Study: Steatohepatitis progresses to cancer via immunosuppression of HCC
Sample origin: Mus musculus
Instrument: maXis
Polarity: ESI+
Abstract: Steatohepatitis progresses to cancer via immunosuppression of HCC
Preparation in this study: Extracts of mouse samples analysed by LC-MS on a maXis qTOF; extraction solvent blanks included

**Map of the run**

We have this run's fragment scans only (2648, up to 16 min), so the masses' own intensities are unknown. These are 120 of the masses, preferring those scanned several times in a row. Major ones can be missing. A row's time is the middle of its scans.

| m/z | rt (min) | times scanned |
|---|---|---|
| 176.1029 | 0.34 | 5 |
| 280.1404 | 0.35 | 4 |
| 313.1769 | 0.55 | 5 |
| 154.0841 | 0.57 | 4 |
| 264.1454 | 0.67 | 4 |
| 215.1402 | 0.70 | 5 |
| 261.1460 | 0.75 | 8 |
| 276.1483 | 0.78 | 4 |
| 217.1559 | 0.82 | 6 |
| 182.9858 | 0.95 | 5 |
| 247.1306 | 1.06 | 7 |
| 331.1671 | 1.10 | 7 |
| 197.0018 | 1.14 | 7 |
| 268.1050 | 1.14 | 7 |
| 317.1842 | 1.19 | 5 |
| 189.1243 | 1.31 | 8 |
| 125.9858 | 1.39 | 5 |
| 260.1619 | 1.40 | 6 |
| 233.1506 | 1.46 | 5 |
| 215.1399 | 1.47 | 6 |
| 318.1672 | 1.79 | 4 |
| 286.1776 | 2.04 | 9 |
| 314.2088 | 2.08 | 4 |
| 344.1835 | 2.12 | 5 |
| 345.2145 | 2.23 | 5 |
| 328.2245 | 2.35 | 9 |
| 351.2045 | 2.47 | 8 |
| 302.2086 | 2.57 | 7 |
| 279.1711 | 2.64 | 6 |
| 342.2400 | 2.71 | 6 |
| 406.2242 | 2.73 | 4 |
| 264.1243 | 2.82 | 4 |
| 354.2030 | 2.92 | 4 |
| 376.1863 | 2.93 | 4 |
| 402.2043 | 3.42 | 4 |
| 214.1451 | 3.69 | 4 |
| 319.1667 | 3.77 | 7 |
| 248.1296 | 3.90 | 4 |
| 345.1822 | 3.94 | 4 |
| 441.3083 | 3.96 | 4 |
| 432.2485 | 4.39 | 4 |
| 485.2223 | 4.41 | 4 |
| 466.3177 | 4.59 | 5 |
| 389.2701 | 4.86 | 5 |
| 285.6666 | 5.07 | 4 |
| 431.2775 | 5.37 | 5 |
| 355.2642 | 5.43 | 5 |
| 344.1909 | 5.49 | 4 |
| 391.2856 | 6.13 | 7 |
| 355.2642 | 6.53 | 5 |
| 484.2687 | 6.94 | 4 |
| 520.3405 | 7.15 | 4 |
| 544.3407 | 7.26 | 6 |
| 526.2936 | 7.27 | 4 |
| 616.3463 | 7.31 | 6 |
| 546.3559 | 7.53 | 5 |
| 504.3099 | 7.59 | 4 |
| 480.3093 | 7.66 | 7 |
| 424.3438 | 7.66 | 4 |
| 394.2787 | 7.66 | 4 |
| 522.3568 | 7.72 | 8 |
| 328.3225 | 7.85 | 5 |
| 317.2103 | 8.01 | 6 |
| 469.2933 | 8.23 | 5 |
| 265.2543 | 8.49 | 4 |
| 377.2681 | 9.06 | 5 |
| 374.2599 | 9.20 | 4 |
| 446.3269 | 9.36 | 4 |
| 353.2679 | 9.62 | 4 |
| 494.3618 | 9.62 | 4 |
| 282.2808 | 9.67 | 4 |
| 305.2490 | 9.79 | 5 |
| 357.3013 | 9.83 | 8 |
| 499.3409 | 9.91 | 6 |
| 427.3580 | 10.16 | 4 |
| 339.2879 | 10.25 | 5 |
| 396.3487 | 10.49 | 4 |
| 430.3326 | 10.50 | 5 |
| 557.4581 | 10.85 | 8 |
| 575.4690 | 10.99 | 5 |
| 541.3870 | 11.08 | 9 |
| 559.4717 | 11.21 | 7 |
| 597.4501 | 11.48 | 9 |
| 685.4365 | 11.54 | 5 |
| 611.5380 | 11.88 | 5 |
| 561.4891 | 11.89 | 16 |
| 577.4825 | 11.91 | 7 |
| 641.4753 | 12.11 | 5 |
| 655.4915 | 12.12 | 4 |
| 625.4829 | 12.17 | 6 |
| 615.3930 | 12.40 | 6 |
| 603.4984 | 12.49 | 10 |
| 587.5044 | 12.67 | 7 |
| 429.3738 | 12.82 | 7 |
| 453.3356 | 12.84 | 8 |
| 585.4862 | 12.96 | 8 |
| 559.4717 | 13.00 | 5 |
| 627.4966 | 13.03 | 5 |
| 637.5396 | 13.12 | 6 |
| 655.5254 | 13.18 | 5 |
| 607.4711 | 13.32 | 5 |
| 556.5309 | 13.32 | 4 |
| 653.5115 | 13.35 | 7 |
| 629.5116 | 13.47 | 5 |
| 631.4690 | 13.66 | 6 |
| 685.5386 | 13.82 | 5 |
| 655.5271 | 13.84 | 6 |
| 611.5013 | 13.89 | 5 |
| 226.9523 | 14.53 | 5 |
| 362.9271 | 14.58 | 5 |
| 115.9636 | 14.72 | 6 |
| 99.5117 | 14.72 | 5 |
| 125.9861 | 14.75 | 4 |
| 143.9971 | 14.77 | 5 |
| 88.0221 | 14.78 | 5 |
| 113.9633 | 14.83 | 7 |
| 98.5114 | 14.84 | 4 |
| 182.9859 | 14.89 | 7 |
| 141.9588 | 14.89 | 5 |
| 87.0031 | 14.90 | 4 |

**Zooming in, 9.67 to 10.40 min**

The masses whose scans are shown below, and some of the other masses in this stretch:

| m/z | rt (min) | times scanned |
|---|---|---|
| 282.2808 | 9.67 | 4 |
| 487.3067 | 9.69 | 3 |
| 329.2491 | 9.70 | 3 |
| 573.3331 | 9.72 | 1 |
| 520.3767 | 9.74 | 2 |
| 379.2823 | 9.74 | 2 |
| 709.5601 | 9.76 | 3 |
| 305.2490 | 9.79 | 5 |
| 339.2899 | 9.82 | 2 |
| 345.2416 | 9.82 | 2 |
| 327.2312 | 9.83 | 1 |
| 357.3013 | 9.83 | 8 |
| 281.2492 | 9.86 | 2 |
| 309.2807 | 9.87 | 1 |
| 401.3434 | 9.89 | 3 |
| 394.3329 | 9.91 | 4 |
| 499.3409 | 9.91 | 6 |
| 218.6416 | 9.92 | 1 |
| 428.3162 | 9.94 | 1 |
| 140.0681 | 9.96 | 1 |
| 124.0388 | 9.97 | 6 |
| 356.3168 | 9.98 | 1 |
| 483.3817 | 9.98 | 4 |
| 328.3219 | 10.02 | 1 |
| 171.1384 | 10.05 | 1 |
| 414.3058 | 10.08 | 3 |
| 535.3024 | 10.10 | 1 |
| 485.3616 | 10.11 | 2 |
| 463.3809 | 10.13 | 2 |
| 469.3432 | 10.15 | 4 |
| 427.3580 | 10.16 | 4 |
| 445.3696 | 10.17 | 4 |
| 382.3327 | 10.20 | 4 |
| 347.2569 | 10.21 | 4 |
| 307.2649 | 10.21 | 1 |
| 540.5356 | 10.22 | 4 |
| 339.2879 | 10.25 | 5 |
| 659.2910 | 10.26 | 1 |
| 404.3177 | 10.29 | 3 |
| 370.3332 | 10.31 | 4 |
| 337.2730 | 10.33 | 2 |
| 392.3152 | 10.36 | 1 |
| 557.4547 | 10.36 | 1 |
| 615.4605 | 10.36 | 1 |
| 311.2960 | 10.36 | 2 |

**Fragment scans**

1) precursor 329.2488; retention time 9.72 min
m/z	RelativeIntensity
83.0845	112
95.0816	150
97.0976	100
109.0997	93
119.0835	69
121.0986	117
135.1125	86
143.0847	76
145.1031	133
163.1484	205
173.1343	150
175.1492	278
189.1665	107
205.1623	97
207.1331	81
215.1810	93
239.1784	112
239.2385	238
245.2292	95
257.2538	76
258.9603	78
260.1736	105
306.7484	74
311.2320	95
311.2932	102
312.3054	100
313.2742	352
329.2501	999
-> Ion formula probably C22H33O2+.

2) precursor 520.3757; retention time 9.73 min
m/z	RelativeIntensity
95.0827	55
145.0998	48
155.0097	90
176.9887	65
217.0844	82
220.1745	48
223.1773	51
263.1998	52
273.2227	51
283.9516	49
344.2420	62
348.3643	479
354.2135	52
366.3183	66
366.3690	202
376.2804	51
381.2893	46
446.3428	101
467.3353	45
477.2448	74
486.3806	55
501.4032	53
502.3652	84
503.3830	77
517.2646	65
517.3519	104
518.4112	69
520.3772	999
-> Ion formula probably C27H55NO6P+. This scan alone may not settle the call.

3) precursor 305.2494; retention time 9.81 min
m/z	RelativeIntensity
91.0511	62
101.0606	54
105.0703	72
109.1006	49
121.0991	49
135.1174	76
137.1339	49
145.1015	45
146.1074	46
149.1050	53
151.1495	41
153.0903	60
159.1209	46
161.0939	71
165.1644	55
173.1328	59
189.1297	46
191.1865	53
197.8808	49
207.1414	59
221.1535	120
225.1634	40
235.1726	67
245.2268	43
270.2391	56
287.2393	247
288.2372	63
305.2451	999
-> Mass differences fit H2O to 287.2393, C2H4O2 to 245.2268. Formula candidates: C20H33O2+ 0.91. The first would be C20H32O2 as [M+H]+. Under C20H33O2+: fragment formulas: 287.2393 C20H31O+, 245.2268 C18H29+, 225.1634 C17H21+, 221.1535 C14H21O2+, 173.1328 C13H17+, 165.1644 C12H21+, 153.0903 C9H13O2+, 145.1015 C11H13+, 135.1174 C10H15+, 109.1006 C8H13+, 105.0703 C8H9+, 101.0606 C5H9O2+. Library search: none.

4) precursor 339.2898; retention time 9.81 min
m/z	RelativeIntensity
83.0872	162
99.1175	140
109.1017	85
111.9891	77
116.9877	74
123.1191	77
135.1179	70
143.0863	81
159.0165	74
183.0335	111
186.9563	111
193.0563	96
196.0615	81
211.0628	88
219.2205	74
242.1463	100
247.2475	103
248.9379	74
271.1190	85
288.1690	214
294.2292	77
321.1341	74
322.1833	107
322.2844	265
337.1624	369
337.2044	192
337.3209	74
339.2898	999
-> Ion formula probably C21H39O3+.

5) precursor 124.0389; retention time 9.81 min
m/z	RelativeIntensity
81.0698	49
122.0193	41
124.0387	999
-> Ion formula probably C6H6NO2+. This scan alone may not settle the call.

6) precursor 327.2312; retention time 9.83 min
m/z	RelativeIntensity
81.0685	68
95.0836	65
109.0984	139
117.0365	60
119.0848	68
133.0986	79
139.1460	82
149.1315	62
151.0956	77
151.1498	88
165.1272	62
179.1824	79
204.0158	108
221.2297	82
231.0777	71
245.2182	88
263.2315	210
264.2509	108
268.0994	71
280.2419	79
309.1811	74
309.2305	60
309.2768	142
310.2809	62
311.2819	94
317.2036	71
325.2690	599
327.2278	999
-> Ion formula C20H32NaO2+; adduct and structure open. This ion alone may not settle the call.

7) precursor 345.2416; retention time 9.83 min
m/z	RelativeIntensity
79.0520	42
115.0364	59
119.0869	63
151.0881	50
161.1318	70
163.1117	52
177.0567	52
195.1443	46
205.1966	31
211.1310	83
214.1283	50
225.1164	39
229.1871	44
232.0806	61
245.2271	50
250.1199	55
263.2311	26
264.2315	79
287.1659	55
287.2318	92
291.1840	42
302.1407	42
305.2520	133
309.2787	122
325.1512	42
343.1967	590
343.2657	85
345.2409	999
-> Ion formula probably C20H34NaO3+. This ion alone may not settle the call.

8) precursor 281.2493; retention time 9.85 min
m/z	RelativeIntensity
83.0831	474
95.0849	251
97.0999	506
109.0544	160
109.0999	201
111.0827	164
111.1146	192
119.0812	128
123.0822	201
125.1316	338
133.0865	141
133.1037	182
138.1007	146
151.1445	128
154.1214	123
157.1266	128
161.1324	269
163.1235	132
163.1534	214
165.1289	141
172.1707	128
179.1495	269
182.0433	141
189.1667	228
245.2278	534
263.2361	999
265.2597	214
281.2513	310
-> Ion formula C18H33O2+; adduct and structure open. Much of the strong signal is not assigned to this ion.

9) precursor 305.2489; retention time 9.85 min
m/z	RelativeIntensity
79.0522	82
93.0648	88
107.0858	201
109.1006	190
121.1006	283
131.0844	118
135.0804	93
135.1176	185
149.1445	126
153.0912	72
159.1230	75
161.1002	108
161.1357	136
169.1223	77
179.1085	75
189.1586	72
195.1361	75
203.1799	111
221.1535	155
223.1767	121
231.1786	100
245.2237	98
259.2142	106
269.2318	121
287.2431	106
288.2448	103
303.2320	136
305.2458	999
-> Ion formula C20H33O2+; adduct and structure open.

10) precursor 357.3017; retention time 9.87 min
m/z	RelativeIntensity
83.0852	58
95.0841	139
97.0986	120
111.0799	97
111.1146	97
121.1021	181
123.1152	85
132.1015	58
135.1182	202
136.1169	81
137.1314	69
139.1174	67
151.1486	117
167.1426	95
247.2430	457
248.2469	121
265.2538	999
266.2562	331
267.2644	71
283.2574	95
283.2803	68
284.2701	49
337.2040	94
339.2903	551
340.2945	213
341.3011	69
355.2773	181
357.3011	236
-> Ion C21H41O4+, likely [M+H]+ of C21H40O4; structure open. Likely class: Glycerolipids. This scan alone may not settle the call.
Fragment ions: 83.0852 C6H11+ | 111.0799 C7H11O+ | 121.1021 C9H13+ | 151.1486 C11H19+ | 167.1426 C11H19O+ (loss of C10H22O3) | 247.2430 C18H31+ | 265.2538 C18H33O+ (loss of C3H8O3) | 339.2903 C21H39O3+ (loss of H2O) | 357.3011 precursor

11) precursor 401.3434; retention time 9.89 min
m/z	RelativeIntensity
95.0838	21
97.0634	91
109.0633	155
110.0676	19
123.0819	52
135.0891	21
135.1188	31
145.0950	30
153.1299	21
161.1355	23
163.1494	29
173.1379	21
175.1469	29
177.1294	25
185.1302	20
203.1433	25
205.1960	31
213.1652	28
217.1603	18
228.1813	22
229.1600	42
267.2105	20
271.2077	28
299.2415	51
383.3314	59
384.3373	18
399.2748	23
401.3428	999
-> Ion formula C27H45O2+; adduct and structure open. This scan alone may not settle the call.

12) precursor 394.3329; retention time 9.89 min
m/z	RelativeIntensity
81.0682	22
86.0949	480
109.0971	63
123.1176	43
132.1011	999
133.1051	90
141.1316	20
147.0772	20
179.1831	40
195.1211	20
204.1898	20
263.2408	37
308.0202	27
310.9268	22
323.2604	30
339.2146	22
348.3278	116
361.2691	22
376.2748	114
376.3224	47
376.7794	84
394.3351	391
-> Ion C24H44NO3+, likely [M+H]+ of C24H43NO3; structure open. Likely class: Carboxylic acids and derivatives. This scan alone may not settle the call.
Fragment ions: 123.1176 C9H15+ | 132.1011 C6H14NO2+ | 348.3278 C23H42NO+ (loss of CH2O2) | 376.3224 C24H42NO2+ (loss of H2O) | 394.3351 precursor

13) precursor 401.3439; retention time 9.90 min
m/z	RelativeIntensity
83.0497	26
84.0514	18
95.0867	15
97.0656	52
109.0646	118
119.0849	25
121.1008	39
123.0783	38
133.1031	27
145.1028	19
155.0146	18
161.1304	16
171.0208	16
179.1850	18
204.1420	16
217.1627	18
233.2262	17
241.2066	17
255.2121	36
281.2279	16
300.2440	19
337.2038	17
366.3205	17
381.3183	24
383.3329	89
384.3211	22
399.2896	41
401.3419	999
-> Ion formula C27H45O2+; adduct and structure open.

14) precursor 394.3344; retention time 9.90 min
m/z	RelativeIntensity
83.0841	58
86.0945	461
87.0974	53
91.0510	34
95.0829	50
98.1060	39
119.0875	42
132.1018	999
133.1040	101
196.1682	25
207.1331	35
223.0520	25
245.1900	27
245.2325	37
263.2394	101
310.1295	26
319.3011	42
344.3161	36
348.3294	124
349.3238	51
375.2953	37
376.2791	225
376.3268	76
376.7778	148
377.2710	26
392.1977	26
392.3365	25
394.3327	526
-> Ion formula C24H44NO3+; adduct and structure open. This scan alone may not settle the call.

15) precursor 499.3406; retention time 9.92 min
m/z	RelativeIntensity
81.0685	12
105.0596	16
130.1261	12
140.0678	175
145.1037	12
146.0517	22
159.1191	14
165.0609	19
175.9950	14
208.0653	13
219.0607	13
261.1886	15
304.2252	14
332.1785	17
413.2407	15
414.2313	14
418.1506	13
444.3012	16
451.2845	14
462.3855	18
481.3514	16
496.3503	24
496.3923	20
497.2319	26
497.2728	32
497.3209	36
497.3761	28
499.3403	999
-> Formula: undetermined. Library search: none.

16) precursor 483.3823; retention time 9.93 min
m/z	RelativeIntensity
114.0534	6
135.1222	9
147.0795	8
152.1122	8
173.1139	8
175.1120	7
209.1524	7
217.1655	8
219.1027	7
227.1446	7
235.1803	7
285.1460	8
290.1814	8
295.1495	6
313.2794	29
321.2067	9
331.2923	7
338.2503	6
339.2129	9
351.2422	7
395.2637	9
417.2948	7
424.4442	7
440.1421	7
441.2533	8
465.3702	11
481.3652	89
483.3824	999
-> Ion formula probably C30H52NaO3+. This scan alone may not settle the call.

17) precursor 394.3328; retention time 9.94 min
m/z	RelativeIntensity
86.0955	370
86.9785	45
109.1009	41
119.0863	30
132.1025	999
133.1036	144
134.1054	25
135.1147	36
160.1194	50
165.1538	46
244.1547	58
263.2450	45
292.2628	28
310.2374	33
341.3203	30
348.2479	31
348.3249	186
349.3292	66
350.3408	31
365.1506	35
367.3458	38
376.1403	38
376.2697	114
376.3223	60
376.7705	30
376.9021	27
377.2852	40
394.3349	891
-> Ion C24H44NO3+, likely [M+H]+ of C24H43NO3; structure open. This scan alone may not settle the call.
Fragment ions: 86.0955 C5H12N+ | 109.1009 C8H13+ | 132.1025 C6H14NO2+ | 348.3249 C23H42NO+ (loss of CH2O2) | 376.3223 C24H42NO2+ (loss of H2O) | 394.3349 precursor

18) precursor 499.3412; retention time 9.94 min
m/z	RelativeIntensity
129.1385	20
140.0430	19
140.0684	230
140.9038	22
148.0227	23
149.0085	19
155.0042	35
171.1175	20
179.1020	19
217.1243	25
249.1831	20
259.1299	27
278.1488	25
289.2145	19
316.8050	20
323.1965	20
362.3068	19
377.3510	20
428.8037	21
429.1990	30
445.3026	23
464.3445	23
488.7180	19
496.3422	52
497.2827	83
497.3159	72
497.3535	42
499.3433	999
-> Small ions: 171.1175 C13H15+, 129.1385 C7H17N2+. Formula: undetermined. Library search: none.

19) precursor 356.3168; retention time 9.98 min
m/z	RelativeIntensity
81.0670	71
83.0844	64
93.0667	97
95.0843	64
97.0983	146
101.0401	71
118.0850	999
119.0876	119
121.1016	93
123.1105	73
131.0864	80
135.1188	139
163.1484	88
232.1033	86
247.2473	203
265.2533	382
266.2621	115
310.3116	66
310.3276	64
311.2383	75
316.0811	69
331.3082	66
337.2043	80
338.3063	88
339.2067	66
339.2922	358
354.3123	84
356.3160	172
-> Ion formula C21H42NO3+; adduct and structure open.

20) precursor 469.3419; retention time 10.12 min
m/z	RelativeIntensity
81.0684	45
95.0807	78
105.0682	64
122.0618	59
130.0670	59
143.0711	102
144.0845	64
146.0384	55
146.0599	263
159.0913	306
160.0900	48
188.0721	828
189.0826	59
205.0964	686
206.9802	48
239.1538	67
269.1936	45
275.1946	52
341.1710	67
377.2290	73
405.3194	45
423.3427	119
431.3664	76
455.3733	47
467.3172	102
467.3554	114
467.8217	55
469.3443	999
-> Probably FA 18:1 amide of tryptophan, C29H44N2O3, as [M+H]+.
Fragment ions: 143.0711 C7H11O3+ | 146.0599 C9H8NO+ | 159.0913 C10H11N2+ | 188.0721 C11H10NO2+ | 205.0964 C11H13N2O2+ | 239.1538 C16H19N2+ | 469.3443 precursor

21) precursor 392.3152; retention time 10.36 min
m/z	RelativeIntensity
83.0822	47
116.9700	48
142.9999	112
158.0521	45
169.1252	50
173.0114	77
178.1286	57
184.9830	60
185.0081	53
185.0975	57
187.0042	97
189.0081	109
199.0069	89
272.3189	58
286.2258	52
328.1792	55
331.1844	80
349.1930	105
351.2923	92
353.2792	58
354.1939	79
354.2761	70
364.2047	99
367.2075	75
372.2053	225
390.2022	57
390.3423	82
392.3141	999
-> Ion formula C22H43NNaO3+; adduct and structure open. This ion alone may not settle the call.

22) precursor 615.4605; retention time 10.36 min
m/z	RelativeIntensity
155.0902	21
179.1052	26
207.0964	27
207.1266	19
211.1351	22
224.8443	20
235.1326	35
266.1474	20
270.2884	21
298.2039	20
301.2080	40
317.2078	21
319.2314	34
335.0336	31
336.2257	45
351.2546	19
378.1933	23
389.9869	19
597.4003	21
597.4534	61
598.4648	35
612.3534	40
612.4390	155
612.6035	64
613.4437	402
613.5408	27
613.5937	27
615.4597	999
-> Ion formula probably C36H64NaO6+.

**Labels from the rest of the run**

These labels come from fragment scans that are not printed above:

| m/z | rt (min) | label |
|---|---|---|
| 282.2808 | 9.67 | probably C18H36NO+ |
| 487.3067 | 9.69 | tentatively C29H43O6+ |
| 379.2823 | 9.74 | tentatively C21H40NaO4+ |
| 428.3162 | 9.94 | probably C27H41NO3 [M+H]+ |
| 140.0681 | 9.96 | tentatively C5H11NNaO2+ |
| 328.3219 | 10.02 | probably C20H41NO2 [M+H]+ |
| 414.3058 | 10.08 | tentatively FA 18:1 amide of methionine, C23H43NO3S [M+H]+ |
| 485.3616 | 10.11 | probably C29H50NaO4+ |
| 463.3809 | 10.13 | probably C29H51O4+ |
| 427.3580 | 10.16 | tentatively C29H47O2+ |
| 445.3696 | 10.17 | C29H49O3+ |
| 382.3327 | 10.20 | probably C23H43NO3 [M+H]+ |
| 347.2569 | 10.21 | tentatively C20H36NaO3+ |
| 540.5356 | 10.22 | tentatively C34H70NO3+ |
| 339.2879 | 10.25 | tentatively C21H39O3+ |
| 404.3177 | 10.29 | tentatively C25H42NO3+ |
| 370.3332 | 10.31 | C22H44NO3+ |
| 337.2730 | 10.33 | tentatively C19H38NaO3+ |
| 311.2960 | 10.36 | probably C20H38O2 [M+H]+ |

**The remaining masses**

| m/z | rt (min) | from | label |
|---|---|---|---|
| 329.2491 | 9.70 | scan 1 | tentatively C22H33O2+ |
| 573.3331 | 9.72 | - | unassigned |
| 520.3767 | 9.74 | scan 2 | tentatively C27H55NO6P+ |
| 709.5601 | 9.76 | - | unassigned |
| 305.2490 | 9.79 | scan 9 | probably C20H33O2+ |
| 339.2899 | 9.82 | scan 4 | tentatively C21H39O3+ |
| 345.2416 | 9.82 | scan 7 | tentatively C20H34NaO3+ |
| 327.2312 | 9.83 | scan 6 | probably C20H32NaO2+ |
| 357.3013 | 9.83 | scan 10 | probably C21H40O4 [M+H]+ |
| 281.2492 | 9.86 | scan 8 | probably C18H33O2+ (the spectrum may be mixed) |
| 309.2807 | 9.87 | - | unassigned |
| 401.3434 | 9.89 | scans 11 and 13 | probably C27H45O2+ |
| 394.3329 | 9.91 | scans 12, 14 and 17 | probably C24H43NO3 [M+H]+ |
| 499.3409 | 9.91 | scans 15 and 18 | unassigned |
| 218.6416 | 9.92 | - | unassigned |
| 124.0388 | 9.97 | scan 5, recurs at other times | tentatively C6H6NO2+ (perhaps background, or a peak's tail) |
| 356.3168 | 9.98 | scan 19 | probably C21H42NO3+ |
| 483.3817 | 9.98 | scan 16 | tentatively C30H52NaO3+ |
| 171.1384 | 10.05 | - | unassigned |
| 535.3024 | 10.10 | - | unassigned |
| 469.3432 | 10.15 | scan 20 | likely FA 18:1 amide of tryptophan, C29H44N2O3 [M+H]+ |
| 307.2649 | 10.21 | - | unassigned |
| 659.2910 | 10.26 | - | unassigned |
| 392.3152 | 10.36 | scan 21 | probably C22H43NNaO3+ |
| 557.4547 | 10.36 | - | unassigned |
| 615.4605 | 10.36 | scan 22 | tentatively C36H64NaO6+ |